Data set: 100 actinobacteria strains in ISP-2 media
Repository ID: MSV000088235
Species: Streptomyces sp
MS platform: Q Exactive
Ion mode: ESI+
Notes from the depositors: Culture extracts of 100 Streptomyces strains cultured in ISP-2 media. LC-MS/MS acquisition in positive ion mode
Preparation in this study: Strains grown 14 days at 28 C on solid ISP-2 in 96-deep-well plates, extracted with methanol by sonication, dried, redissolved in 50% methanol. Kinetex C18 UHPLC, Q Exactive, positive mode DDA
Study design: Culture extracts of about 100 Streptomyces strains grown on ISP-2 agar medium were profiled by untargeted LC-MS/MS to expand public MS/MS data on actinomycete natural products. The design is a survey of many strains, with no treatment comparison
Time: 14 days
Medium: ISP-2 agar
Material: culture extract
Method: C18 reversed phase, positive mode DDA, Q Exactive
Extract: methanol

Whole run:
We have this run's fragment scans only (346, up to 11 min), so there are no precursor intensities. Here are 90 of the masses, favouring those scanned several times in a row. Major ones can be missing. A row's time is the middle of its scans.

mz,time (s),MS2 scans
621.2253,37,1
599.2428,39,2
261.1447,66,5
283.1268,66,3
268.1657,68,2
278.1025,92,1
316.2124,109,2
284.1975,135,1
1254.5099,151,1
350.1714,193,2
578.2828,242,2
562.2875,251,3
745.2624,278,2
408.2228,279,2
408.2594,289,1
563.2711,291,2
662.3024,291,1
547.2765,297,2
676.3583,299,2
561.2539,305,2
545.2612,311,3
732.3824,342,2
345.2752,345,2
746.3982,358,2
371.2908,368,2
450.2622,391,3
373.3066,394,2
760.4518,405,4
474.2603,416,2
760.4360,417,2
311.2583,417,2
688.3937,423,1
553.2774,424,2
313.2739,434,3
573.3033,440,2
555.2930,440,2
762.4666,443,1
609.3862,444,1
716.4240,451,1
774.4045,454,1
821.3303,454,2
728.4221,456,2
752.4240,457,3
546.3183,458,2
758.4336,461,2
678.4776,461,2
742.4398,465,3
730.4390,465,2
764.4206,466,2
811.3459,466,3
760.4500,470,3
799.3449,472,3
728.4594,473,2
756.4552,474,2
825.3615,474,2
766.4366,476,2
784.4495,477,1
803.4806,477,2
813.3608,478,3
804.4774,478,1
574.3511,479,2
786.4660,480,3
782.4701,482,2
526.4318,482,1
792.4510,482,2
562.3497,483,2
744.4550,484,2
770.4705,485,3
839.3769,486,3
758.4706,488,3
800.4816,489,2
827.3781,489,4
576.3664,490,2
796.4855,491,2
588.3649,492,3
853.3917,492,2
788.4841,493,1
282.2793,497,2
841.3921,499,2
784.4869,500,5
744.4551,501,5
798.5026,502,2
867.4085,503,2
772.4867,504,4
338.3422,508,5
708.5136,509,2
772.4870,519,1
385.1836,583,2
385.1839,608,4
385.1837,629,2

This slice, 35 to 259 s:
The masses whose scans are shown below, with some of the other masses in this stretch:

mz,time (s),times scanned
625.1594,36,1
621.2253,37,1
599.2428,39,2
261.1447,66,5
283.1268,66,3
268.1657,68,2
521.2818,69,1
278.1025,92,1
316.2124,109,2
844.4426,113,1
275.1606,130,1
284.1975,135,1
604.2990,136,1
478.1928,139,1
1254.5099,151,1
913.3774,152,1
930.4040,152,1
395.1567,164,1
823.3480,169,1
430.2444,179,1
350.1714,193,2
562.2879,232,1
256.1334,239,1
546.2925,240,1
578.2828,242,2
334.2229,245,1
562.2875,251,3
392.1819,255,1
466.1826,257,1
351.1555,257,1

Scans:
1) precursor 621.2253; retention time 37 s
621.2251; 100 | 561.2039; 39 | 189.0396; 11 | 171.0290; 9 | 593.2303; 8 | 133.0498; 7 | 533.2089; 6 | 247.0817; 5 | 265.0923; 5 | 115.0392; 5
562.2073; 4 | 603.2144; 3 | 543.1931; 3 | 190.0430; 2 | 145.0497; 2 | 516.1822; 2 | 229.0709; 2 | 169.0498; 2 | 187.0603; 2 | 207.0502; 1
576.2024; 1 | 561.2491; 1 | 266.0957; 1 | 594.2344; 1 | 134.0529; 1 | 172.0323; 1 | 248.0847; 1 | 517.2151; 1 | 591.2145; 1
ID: Precursor loses CO to 593.2303, C2H4O2 to 561.2039. By mass alone: 115.0392 C5H7O3+. Formula candidates: C36H33N2O8+ 0.10. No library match.

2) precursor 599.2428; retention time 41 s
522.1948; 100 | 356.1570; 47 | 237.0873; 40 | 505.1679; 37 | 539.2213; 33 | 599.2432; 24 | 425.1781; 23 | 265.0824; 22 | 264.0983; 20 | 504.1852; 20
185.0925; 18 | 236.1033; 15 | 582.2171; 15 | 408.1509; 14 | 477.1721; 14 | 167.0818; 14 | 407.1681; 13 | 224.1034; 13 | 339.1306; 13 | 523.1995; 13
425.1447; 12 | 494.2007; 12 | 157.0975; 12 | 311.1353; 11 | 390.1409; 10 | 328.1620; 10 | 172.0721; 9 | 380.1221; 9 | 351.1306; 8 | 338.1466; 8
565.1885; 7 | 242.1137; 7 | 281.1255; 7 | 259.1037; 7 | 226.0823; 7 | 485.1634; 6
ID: Precursor loses NH3 to 582.2171, C2H4O2 to 539.2213. Formula candidates: C27H39N2O13+ 0.23; C31H39N2O8S+ 0.14. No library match.

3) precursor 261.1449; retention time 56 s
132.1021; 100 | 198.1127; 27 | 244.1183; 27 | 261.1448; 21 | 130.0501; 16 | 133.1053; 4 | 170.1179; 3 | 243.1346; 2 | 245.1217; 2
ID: [M+H]+ of C11H20N2O5; a weak lead is gamma-Glutamylleucine, CC(C)CC(NC(=O)CCC(N)C(=O)O)C(=O)O or something close to it. Confidence 0.67.
Peak assignments:
- 130.0501 = C5H8NO3+ (loss of C6H13NO2)
- 132.1021 = C6H14NO2+ (loss of C5H7NO3)
- 198.1127 = C10H16NO3+ (loss of CH5NO2)
- 244.1183 = C11H18NO5+ (loss of NH3)
- 261.1448 = precursor

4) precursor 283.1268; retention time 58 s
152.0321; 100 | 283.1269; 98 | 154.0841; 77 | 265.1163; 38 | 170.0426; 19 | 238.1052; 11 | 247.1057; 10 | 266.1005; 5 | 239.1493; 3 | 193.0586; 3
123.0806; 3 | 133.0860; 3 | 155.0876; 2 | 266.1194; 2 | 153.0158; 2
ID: Comes out with scan 3, and together they fit one molecule, C11H20N2O5, as [M+H]+ there and [M+Na]+ here. [M+Na]+ of C11H20N2O5; a weak lead is gamma-Glutamylleucine, CC(C)CC(NC(=O)CCC(N)C(=O)O)C(=O)O or something close to it. Confidence 0.54.
Peak assignments:
- 152.0321 = C5H7NNaO3+ (loss of C6H13NO2)
- 154.0841 = C6H13NNaO2+ (loss of C5H7NO3)
- 170.0426 = C5H9NNaO4+ (loss of C6H11NO)
- 238.1052 = C10H17NNaO4+ (loss of CH3NO)
- 265.1163 = C11H18N2NaO4+ (loss of H2O)
- 266.1005 = C11H17NNaO5+ (loss of NH3)
- 283.1269 = precursor
Possible structures for C11H20N2O5 [M+Na]+ (probability):
- gamma-Glutamylleucine, CC(C)CC(NC(=O)CCC(N)C(=O)O)C(=O)O: 0.15
- gamma-Glu-Ile, CCC(C)C(NC(=O)CCC(N)C(=O)O)C(=O)O: 0.05
- other: 0.80

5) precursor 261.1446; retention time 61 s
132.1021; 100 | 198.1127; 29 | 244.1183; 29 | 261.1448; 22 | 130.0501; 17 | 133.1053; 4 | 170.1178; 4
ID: [M+H]+ of C11H20N2O5; a weak lead is gamma-Glutamylleucine, CC(C)CC(NC(=O)CCC(N)C(=O)O)C(=O)O or something close to it. Confidence 0.67.
Peak assignments:
- 130.0501 = C5H8NO3+ (loss of C6H13NO2)
- 132.1021 = C6H14NO2+ (loss of C5H7NO3)
- 198.1127 = C10H16NO3+ (loss of CH5NO2)
- 244.1183 = C11H18NO5+ (loss of NH3)
- 261.1448 = precursor

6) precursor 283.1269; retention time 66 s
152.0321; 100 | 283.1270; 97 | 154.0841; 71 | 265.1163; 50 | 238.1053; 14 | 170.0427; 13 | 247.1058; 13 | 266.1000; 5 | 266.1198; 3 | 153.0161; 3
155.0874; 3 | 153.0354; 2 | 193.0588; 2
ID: Elutes with scan 3, and the two masses fit one molecule, C11H20N2O5, as [M+H]+ there and [M+Na]+ here. [M+Na]+ of C11H20N2O5; a weak lead is gamma-Glutamylleucine, CC(C)CC(NC(=O)CCC(N)C(=O)O)C(=O)O or something close to it. Confidence 0.54. Likely class: Carboxylic acids and derivatives.
Peak assignments:
- 152.0321 = C5H7NNaO3+ (loss of C6H13NO2)
- 154.0841 = C6H13NNaO2+ (loss of C5H7NO3)
- 170.0427 = C5H9NNaO4+ (loss of C6H11NO)
- 238.1053 = C10H17NNaO4+ (loss of CH3NO)
- 265.1163 = C11H18N2NaO4+ (loss of H2O)
- 266.1000 = C11H17NNaO5+ (loss of NH3)
- 283.1270 = precursor
Possible structures for C11H20N2O5 [M+Na]+ (probability):
- gamma-Glutamylleucine, CC(C)CC(NC(=O)CCC(N)C(=O)O)C(=O)O: 0.15
- gamma-Glu-Ile, CCC(C)C(NC(=O)CCC(N)C(=O)O)C(=O)O: 0.05
- other: 0.80

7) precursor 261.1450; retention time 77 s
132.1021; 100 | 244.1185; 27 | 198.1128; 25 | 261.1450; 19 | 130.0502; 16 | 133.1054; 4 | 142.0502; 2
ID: [M+H]+ of C11H20N2O5; a weak lead is gamma-Glutamylleucine, CC(C)CC(NC(=O)CCC(N)C(=O)O)C(=O)O or something close to it. Confidence 0.67. Likely class: Carboxylic acids and derivatives.
Peak assignments:
- 130.0502 = C5H8NO3+ (loss of C6H13NO2)
- 132.1021 = C6H14NO2+ (loss of C5H7NO3)
- 198.1128 = C10H16NO3+ (loss of CH5NO2)
- 244.1185 = C11H18NO5+ (loss of NH3)
- 261.1450 = precursor

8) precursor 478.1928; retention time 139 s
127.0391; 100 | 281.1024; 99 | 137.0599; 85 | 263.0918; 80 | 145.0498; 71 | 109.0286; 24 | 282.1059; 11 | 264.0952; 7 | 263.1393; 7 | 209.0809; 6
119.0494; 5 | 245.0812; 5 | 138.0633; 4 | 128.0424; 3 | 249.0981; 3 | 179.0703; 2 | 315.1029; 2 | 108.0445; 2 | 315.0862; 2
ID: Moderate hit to 6-O-(Phenylacetyl)-alpha-D-glucopyranosyl alpha-D-glucopyranoside, O=C(Cc1ccccc1)OCC1OC(OC2OC(CO)C(O)C(O)C2O)C(O)C(O)C1O; C20H28O12 as [M+NH4]+. The formula is firmer than the structure.
Peak assignments:
- 109.0286 = C6H5O2+
- 127.0391 = C6H7O3+
- 137.0599 = C8H9O2+
- 145.0498 = C6H9O4+
- 209.0809 = C11H13O4+
- 245.0812 = C14H13O4+
- 281.1024 = C14H17O6+ (loss of C6H15NO6)

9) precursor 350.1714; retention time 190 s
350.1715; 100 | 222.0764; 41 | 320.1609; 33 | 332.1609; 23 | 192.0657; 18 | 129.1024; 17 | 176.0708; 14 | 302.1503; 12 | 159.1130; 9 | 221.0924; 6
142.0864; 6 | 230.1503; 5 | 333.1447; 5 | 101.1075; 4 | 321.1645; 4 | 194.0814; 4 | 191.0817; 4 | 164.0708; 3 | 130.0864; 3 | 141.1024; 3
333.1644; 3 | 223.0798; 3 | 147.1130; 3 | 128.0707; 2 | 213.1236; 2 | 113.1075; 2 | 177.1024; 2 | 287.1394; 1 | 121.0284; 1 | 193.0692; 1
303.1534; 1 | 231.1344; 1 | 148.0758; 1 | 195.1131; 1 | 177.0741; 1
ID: C17H24N3O5+; most likely C17H23N3O5 as [M+H]+. No structure assigned. Confidence 0.79.
Peak assignments:
- 101.1075 = C5H13N2+
- 113.1075 = C6H13N2+
- 128.0707 = C6H10NO2+
- 129.1024 = C6H13N2O+
- 130.0864 = C6H12NO2+
- 141.1024 = C7H13N2O+
- 142.0864 = C7H12NO2+
- 147.1130 = C6H15N2O2+
- 159.1130 = C7H15N2O2+ (loss of C10H9NO3)
- 164.0708 = C9H10NO2+ (loss of C8H14N2O3)
- 176.0708 = C10H10NO2+ (loss of C7H14N2O3)
- 177.1024 = C10H13N2O+ (loss of C7H11NO4)
- 191.0817 = C10H11N2O2+ (loss of C7H13NO3)
- 192.0657 = C10H10NO3+ (loss of C7H14N2O2)
- 194.0814 = C10H12NO3+ (loss of C7H12N2O2)
- 213.1236 = C10H17N2O3+ (loss of C7H7NO2)
- 221.0924 = C11H13N2O3+ (loss of C6H11NO2)
- 222.0764 = C11H12NO4+ (loss of C6H12N2O)
- 230.1503 = C10H20N3O3+ (loss of C7H4O2)
- 302.1503 = C16H20N3O3+ (loss of CH4O2)
- 320.1609 = C16H22N3O4+ (loss of CH2O)
- 332.1609 = C17H22N3O4+ (loss of H2O)
- 333.1447 = C17H21N2O5+ (loss of NH3)
- 350.1715 = precursor

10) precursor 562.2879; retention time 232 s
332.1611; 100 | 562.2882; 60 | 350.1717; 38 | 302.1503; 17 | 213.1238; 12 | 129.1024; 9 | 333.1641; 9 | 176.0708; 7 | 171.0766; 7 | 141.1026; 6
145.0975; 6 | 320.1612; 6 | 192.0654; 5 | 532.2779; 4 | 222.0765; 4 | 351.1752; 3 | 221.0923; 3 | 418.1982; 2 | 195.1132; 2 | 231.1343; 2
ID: C27H40N5O8+; most likely C27H39N5O8 as [M+H]+. No structure assigned. Confidence 0.71.
Peak assignments:
- 129.1024 = C6H13N2O+
- 141.1026 = C7H13N2O+
- 145.0975 = C6H13N2O2+
- 171.0766 = C7H11N2O3+
- 176.0708 = C10H10NO2+
- 192.0654 = C10H10NO3+
- 213.1238 = C10H17N2O3+
- 302.1503 = C16H20N3O3+
- 320.1612 = C16H22N3O4+
- 332.1611 = C17H22N3O4+
- 350.1717 = C17H24N3O5+
- 562.2882 = precursor

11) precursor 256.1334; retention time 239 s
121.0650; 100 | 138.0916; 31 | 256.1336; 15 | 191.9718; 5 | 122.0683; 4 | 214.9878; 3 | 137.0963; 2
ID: C16H18NO2+; most likely C16H17NO2 as [M+H]+. No structure assigned. Confidence 0.91.
Peak assignments:
- 121.0650 = C8H9O+ (loss of C8H9NO)
- 138.0916 = C8H12NO+ (loss of C8H6O)
- 256.1336 = precursor
Possible structures for C16H17NO2 [M+H]+ (probability):
- N-[2-(4-hydroxyphenyl)ethyl]-2-phenylacetamide, O=C(Cc1ccccc1)NCCc1ccc(O)cc1: 0.40
- other: 0.60

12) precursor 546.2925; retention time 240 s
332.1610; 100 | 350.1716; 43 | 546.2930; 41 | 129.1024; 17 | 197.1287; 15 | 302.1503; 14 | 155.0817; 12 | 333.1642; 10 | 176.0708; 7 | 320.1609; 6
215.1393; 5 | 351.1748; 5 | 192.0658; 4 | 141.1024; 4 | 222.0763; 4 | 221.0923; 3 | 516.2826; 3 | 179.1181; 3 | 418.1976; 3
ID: By mass alone: 155.0817 C7H11N2O2+, 129.1024 C6H13N2O+. Formula candidates: C27H40N5O7+ 0.08. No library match.

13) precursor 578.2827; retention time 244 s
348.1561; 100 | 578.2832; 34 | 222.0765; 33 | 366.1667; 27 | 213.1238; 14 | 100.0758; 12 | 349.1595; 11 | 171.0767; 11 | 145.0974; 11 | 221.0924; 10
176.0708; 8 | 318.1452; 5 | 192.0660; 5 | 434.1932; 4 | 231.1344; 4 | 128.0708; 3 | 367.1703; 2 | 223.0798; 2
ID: By mass alone: 145.0974 C6H13N2O2+, 100.0758 C5H10NO+. No formula scored well. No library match.

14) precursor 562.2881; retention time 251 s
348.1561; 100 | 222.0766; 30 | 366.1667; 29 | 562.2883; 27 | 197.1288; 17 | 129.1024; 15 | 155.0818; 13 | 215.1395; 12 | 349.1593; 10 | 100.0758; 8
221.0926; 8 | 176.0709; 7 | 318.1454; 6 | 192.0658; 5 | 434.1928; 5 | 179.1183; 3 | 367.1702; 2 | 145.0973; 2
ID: Best ion formula, uncertain: C27H40N5O8+. Confidence 0.81.
Peak assignments:
- 100.0758 = C5H10NO+
- 129.1024 = C6H13N2O+
- 155.0818 = C7H11N2O2+
- 176.0709 = C10H10NO2+
- 192.0658 = C10H10NO3+
- 197.1288 = C10H17N2O2+
- 215.1395 = C10H19N2O3+
- 221.0926 = C11H13N2O3+
- 318.1454 = C16H20N3O4+
- 348.1561 = C17H22N3O5+
- 366.1667 = C17H24N3O6+ (loss of C10H16N2O2)
- 434.1928 = C21H28N3O7+ (loss of C6H12N2O)
- 562.2883 = precursor

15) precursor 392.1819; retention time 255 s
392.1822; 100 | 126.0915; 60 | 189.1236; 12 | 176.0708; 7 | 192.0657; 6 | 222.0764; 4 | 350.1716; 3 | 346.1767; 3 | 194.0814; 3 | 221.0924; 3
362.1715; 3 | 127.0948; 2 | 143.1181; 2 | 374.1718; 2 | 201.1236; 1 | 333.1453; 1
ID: C19H26N3O6+; most likely C19H25N3O6 as [M+H]+. No structure assigned. Confidence 0.80. Likely class: Carboxylic acids and derivatives.
Peak assignments:
- 126.0915 = C7H12NO+
- 176.0708 = C10H10NO2+
- 189.1236 = C8H17N2O3+
- 192.0657 = C10H10NO3+
- 194.0814 = C10H12NO3+ (loss of C9H14N2O3)
- 221.0924 = C11H13N2O3+ (loss of C8H13NO3)
- 222.0764 = C11H12NO4+ (loss of C8H14N2O2)
- 346.1767 = C18H24N3O4+ (loss of CH2O2)
- 350.1716 = C17H24N3O5+ (loss of C2H2O)
- 362.1715 = C18H24N3O5+ (loss of CH2O)
- 392.1822 = precursor

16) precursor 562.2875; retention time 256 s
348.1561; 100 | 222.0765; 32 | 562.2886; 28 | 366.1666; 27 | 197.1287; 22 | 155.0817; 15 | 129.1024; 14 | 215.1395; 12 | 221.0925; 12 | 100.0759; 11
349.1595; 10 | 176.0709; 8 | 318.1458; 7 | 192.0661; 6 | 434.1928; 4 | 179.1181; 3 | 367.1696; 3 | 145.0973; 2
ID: Best ion formula, uncertain: C27H40N5O8+. Confidence 0.81.
Peak assignments:
- 100.0759 = C5H10NO+
- 129.1024 = C6H13N2O+
- 155.0817 = C7H11N2O2+
- 176.0709 = C10H10NO2+
- 192.0661 = C10H10NO3+
- 197.1287 = C10H17N2O2+
- 215.1395 = C10H19N2O3+
- 221.0925 = C11H13N2O3+
- 318.1458 = C16H20N3O4+
- 348.1561 = C17H22N3O5+
- 366.1666 = C17H24N3O6+ (loss of C10H16N2O2)
- 562.2886 = precursor

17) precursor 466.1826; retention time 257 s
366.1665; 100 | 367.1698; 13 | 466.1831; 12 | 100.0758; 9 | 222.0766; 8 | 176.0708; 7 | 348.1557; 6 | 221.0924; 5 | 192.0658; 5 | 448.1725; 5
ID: Formula candidates: C21H28N3O9+ 0.72; C22H32N3O4S2+ 0.21. If right, neutral C21H27N3O9, [M+H]+. Under C21H28N3O9+: peaks explained: 448.1725 C21H26N3O8+, 366.1665 C17H24N3O6+, 348.1557 C17H22N3O5+, 222.0766 C11H12NO4+, 221.0924 C11H13N2O3+, 192.0658 C10H10NO3+, 176.0708 C10H10NO2+, 100.0758 C5H10NO+. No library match.

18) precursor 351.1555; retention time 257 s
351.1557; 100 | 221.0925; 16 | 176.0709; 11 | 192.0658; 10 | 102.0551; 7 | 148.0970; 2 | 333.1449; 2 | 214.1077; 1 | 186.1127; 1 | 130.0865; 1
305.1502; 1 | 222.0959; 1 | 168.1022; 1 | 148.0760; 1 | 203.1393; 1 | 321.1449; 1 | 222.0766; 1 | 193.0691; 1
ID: Ion formula C17H23N2O6+; adduct and structure open. Confidence 0.99. Likely class: Carboxylic acids and derivatives.
Peak assignments:
- 102.0551 = C4H8NO2+
- 130.0865 = C6H12NO2+
- 148.0760 = C9H10NO+
- 148.0970 = C6H14NO3+
- 168.1022 = C9H14NO2+ (loss of C8H9NO4)
- 176.0709 = C10H10NO2+ (loss of C7H13NO4)
- 186.1127 = C9H16NO3+ (loss of C8H7NO3)
- 192.0658 = C10H10NO3+ (loss of C7H13NO3)
- 203.1393 = C9H19N2O3+ (loss of C8H4O3)
- 214.1077 = C10H16NO4+ (loss of C7H7NO2)
- 221.0925 = C11H13N2O3+ (loss of C6H10O3)
- 222.0766 = C11H12NO4+ (loss of C6H11NO2)
- 305.1502 = C16H21N2O4+ (loss of CH2O2)
- 321.1449 = C16H21N2O5+ (loss of CH2O)
- 333.1449 = C17H21N2O5+ (loss of H2O)
- 351.1557 = precursor

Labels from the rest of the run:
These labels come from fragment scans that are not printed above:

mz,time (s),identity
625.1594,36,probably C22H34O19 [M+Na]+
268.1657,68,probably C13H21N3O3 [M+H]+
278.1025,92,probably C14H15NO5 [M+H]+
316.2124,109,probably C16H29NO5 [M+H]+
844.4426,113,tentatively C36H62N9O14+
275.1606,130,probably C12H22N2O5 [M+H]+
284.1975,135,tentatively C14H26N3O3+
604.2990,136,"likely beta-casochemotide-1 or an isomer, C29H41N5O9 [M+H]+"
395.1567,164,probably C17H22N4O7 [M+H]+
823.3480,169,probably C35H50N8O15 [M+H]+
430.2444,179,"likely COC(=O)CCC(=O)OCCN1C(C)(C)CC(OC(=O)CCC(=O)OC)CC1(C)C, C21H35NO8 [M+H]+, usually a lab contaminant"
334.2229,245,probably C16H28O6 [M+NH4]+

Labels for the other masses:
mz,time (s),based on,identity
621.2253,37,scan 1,no label
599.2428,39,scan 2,no label
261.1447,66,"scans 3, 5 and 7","tentatively gamma-Glutamylleucine or an isomer, C11H20N2O5 [M+H]+"
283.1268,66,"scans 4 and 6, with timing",probably [M+Na]+ of the molecule that gives 261.1447 (tentatively gamma-Glutamylleucine or an isomer)
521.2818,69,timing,probably [2M+H]+ of the molecule that gives 261.1447 (tentatively gamma-Glutamylleucine or an isomer)
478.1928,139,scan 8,"tentatively 6-O-(Phenylacetyl)-alpha-D-glucopyranosyl alpha-D-glucopyranoside or an isomer, C20H28O12 [M+NH4]+"
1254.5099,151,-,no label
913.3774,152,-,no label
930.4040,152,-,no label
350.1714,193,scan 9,probably C17H23N3O5 [M+H]+
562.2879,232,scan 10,probably C27H39N5O8 [M+H]+
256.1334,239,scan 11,probably C16H17NO2 [M+H]+
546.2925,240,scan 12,no label
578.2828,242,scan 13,no label
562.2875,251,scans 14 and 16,tentatively C27H40N5O8+
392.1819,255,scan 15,probably C19H25N3O6 [M+H]+
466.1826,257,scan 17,no label
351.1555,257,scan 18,C17H23N2O6+

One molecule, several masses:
- At 66 s, 3 masses probably come from one molecule, tentatively gamma-Glutamylleucine or an isomer (C11H20N2O5): 261.1447 [M+H]+, 283.1268 [M+Na]+ and 521.2818 [2M+H]+.